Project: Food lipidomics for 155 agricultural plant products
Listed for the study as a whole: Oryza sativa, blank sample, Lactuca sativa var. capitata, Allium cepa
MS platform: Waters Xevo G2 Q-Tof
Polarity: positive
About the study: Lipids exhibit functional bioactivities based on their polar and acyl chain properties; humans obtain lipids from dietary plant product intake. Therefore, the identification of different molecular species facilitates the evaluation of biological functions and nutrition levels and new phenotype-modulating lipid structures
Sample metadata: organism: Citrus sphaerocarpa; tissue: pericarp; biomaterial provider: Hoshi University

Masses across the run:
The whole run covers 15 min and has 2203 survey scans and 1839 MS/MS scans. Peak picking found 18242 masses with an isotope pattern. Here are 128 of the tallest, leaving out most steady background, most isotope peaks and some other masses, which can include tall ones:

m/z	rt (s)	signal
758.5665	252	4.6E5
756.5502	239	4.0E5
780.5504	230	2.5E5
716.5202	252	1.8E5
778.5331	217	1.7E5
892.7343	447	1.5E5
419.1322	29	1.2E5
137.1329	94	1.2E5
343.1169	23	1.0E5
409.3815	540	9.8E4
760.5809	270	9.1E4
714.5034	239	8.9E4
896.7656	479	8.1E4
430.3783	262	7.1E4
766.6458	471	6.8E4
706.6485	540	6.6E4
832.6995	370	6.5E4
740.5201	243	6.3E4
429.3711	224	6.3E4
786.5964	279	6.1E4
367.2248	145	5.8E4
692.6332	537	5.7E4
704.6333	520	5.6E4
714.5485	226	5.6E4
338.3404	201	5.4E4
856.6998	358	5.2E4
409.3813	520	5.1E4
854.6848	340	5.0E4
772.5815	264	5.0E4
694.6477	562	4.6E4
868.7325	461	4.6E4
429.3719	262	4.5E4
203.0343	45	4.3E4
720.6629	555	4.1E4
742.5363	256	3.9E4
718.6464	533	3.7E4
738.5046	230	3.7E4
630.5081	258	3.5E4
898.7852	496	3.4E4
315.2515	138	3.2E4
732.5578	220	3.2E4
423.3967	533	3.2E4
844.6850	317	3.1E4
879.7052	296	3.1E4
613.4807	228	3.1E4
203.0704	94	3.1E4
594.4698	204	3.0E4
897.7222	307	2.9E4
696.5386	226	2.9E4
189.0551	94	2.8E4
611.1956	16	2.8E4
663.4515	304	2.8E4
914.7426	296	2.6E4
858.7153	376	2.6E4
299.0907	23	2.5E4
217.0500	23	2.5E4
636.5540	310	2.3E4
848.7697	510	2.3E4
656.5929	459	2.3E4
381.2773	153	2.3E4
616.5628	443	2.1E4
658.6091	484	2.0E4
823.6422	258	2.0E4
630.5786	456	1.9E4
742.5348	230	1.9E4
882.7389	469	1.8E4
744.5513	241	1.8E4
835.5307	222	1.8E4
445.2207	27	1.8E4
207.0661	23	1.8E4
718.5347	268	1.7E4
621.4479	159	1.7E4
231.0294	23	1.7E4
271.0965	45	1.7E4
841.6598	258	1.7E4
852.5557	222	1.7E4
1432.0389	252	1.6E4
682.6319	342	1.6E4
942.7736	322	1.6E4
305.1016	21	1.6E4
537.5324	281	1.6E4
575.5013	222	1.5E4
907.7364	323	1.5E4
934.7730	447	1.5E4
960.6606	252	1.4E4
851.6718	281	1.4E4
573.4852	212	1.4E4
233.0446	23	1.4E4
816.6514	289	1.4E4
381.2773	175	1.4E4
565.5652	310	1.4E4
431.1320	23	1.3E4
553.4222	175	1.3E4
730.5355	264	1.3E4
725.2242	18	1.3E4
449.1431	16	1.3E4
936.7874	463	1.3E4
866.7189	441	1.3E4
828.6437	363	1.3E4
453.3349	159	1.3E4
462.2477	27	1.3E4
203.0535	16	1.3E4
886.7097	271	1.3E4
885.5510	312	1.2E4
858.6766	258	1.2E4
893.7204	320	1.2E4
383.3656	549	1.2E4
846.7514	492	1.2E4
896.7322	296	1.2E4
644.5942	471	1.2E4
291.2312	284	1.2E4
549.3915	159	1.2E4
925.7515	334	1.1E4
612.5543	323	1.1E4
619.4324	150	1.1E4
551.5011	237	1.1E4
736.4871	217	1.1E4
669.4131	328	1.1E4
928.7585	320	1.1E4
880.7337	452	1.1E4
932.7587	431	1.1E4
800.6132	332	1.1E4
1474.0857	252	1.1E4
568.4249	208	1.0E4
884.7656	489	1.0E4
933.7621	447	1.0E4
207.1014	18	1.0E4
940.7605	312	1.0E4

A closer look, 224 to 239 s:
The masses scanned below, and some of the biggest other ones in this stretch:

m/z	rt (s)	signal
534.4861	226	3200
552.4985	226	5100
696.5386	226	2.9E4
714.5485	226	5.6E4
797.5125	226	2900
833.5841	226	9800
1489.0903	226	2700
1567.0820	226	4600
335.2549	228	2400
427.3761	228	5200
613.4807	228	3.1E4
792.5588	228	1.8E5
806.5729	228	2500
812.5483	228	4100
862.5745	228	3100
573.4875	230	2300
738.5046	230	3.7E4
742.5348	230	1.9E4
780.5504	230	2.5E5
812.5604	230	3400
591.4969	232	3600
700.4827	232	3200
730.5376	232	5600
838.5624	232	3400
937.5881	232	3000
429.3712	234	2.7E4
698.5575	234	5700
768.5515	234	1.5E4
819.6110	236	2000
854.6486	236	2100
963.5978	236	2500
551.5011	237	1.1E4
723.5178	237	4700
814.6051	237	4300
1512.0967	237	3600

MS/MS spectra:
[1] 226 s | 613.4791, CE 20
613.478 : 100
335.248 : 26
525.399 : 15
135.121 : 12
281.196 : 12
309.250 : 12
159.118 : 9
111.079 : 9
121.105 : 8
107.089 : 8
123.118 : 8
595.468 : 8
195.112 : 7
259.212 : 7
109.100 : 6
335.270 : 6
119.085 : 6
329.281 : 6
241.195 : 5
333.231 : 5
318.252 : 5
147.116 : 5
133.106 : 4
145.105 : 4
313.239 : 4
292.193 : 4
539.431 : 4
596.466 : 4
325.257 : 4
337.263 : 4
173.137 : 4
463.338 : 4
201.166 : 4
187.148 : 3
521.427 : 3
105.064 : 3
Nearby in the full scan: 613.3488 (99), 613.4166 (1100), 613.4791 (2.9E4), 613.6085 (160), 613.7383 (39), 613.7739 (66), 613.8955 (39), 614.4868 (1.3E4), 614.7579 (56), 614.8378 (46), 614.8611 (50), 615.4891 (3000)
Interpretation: Tentative composition C39H65O5+. A better scan would help confirm this.

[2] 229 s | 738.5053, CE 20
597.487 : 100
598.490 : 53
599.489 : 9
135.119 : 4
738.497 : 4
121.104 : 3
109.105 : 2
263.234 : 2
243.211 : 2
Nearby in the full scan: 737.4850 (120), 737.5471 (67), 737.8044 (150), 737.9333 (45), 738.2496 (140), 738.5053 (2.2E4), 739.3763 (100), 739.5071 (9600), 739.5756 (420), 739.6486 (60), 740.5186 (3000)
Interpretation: phosphatidylethanolamine; PE 36:5; C41H72NO8P; [M+H]+.
Peak formulas, by exact mass:
597.487 C39H65O4+

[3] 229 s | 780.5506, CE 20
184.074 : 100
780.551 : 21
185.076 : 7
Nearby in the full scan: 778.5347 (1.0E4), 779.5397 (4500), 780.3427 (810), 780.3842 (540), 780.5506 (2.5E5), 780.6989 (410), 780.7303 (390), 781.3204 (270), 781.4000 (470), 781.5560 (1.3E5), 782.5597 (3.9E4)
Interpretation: Likely formula C44H78NO8P ([M+H]+, ion C44H79NO8P+). Estimated probability 0.99. Class: Glycerophospholipids.
Peak formulas, by exact mass:
184.074 C5H15NO4P+
780.551 precursor

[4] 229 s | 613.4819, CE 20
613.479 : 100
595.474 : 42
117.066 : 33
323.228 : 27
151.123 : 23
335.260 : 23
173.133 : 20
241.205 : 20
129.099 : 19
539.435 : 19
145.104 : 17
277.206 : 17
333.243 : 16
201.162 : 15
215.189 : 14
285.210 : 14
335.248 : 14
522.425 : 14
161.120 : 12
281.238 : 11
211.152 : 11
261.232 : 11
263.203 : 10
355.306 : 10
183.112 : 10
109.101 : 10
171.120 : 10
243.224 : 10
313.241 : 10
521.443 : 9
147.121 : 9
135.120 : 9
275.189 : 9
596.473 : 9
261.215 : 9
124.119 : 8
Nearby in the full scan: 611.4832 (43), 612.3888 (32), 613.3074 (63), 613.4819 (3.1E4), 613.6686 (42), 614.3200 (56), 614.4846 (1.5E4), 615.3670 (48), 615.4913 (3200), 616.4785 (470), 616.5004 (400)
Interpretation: Composition C39H65O5+; not identified further. A better scan would help confirm this. Some main peaks are unassigned, so the spectrum may be mixed.

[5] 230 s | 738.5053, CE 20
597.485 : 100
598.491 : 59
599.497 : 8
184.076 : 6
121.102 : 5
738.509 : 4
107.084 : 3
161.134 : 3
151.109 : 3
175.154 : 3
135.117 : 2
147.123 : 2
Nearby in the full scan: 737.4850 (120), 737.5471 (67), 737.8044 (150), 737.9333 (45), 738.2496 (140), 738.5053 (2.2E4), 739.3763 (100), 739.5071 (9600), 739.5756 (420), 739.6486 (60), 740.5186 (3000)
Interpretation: Composition C41H73NO8P+; not identified further.

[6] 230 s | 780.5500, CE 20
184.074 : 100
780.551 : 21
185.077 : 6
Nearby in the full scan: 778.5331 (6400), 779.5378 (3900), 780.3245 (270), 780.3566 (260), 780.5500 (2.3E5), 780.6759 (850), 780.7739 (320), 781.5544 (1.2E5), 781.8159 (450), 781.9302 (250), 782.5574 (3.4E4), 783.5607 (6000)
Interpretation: Likely formula C44H78NO8P ([M+H]+, ion C44H79NO8P+). Estimated probability 0.88. Class: Glycerophospholipids. A better scan would help confirm this.
Peak formulas, by exact mass:
184.074 C5H15NO4P+
780.551 precursor

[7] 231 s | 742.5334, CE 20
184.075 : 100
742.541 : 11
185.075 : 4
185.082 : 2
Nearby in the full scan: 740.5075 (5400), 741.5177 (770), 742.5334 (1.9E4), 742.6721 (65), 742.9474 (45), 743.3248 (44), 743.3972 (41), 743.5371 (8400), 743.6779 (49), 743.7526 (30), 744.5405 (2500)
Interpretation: Tentative composition C41H77NO8P+. Estimated probability 0.80. Class: Glycerophospholipids.

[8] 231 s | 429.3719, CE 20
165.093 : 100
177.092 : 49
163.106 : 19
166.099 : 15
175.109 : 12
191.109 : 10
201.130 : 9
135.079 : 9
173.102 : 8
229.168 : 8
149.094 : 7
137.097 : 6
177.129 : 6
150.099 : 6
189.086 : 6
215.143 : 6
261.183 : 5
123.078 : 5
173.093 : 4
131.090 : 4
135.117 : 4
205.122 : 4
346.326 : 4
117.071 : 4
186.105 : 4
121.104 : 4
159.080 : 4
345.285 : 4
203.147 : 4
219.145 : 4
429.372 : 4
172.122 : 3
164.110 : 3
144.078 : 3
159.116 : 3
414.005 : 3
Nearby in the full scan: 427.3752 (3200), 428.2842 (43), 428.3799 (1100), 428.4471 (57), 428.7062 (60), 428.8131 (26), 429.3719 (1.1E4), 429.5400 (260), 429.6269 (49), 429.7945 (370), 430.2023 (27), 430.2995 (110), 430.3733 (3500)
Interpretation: Composition C29H49O2+; not identified further. Some main peaks are unassigned, so the spectrum may be mixed.

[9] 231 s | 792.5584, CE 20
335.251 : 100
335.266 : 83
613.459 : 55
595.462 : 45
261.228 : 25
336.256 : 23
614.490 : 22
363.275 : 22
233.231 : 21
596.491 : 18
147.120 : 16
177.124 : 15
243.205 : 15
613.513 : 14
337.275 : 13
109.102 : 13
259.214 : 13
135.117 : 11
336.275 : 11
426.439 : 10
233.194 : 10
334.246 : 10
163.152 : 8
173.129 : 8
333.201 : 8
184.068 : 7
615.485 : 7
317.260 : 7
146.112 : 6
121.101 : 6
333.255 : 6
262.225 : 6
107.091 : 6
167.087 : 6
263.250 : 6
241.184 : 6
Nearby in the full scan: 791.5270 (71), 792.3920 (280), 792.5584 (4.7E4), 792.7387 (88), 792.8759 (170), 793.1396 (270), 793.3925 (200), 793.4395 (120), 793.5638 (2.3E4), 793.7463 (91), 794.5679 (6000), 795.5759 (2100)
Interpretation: Tentative composition C45H78NO10+. Estimated probability 0.55.
Peak formulas, by exact mass:
109.102 C8H13+
121.101 C9H13+
135.117 C10H15+
336.275 C17H38NO5+
337.275 C21H37O3+
363.275 C19H39O6+
596.491 C35H66NO6+
613.459 C42H61O3+
615.485 C35H67O8+

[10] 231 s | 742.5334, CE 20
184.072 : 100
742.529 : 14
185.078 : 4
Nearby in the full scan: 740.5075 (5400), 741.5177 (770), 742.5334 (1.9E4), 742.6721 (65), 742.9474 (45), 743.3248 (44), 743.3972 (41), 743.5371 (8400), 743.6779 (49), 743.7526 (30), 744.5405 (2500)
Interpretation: Likely formula C41H76NO8P ([M+H]+, ion C41H77NO8P+). Estimated probability 0.81.
Peak formulas, by exact mass:
184.072 C5H15NO4P+

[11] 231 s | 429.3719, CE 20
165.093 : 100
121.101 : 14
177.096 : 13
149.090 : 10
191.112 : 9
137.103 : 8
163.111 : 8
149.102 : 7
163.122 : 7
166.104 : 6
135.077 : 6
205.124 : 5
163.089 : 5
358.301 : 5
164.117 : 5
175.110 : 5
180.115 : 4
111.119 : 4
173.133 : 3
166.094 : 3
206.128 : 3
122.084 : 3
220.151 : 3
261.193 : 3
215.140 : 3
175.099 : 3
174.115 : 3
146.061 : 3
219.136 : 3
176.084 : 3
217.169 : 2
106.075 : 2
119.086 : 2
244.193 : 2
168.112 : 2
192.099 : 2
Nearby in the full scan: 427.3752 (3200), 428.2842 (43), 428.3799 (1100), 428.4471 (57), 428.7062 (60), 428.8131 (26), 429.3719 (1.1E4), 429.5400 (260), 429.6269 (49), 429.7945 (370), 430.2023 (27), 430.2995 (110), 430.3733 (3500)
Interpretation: Composition C29H49O2+; not identified further. Some main peaks are unassigned, so the spectrum may be mixed.

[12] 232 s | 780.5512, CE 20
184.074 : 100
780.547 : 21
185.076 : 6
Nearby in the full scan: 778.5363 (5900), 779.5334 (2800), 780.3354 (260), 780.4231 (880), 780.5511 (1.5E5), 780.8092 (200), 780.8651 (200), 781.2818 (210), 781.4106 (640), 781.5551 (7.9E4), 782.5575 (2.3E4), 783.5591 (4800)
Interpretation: Likely the lipid PC 36:5 (C44H78NO8P, [M+H]+). A better scan would help confirm this. Estimated probability 0.85.
Peak formulas, by exact mass:
184.074 C5H15NO4P+
780.547 precursor

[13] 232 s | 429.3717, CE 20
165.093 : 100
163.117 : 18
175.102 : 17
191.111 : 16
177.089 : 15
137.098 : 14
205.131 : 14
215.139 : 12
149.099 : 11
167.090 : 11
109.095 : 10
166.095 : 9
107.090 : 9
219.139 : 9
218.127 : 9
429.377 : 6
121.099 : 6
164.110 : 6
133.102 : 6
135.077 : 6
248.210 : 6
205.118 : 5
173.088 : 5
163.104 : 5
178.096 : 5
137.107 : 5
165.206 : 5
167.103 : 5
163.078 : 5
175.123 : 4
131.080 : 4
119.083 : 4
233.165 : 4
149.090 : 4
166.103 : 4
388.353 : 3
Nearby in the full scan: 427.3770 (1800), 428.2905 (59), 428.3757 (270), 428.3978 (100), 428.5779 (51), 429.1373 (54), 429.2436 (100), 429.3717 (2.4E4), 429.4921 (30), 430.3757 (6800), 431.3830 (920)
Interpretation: Composition C29H49O2+; not identified further. Some main peaks are unassigned, so the spectrum may be mixed.

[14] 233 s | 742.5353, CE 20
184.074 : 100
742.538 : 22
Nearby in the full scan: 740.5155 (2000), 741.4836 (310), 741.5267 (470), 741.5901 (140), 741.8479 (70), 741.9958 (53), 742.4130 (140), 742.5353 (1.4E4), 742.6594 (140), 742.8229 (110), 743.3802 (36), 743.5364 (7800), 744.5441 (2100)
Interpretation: Tentative composition C41H77NO8P+. Estimated probability 0.80. Class: Glycerophospholipids.
Peak formulas, by exact mass:
184.074 C5H15NO4P+
742.538 precursor

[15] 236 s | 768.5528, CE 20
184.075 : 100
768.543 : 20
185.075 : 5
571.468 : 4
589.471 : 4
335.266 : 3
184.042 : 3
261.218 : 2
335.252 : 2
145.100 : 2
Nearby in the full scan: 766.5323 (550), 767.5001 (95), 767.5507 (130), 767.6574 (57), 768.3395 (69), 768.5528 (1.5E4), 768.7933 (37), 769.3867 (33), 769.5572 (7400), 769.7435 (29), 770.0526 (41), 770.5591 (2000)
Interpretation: Tentative composition C43H79NO8P+.
Peak formulas, by exact mass:
184.075 C12H10NO+
571.468 C37H63O4+

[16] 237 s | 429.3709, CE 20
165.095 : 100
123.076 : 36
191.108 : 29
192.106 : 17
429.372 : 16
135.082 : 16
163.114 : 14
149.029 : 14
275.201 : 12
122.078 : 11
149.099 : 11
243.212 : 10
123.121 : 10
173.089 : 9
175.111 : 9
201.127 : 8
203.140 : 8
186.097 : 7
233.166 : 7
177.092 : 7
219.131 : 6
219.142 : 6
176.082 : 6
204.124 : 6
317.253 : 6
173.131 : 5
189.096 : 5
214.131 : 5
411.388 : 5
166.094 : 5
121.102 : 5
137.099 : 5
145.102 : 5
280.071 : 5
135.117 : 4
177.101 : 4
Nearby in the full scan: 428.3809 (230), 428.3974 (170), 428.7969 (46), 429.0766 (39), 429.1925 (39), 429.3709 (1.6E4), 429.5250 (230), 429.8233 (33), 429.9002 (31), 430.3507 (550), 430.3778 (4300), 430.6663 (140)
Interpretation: Tentative composition C29H49O2+. Some main peaks are unassigned, so the spectrum may be mixed.

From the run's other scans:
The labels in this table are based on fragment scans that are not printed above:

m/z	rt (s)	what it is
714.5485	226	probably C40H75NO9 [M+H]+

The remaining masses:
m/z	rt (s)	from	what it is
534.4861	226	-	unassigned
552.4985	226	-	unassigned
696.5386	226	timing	probably [M+H-H2O]+ of the molecule that gives 714.5485 (C40H75NO9)
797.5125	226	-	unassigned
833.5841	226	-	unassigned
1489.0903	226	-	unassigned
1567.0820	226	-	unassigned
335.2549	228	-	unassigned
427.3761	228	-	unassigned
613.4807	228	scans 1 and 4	tentatively C39H65O5+
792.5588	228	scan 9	tentatively C45H78NO10+
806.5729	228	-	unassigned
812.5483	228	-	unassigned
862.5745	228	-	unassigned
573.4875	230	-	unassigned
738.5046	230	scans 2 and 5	PE 36:5, C41H72NO8P [M+H]+
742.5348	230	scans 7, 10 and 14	probably C41H76NO8P [M+H]+
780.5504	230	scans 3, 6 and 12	likely PC 36:5, C44H78NO8P [M+H]+
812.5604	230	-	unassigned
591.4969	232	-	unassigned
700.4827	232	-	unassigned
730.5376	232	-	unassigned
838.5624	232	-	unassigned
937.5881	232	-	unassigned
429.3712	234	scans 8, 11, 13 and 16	probably C29H49O2+ (the spectrum may be mixed)
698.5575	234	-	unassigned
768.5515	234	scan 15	tentatively C43H79NO8P+
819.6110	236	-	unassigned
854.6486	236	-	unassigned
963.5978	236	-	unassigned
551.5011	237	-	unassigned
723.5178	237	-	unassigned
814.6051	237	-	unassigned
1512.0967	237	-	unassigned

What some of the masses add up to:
- At 226 s, 2 masses probably come from one molecule, C40H75NO9: 714.5485 [M+H]+ and 696.5386 [M+H-H2O]+.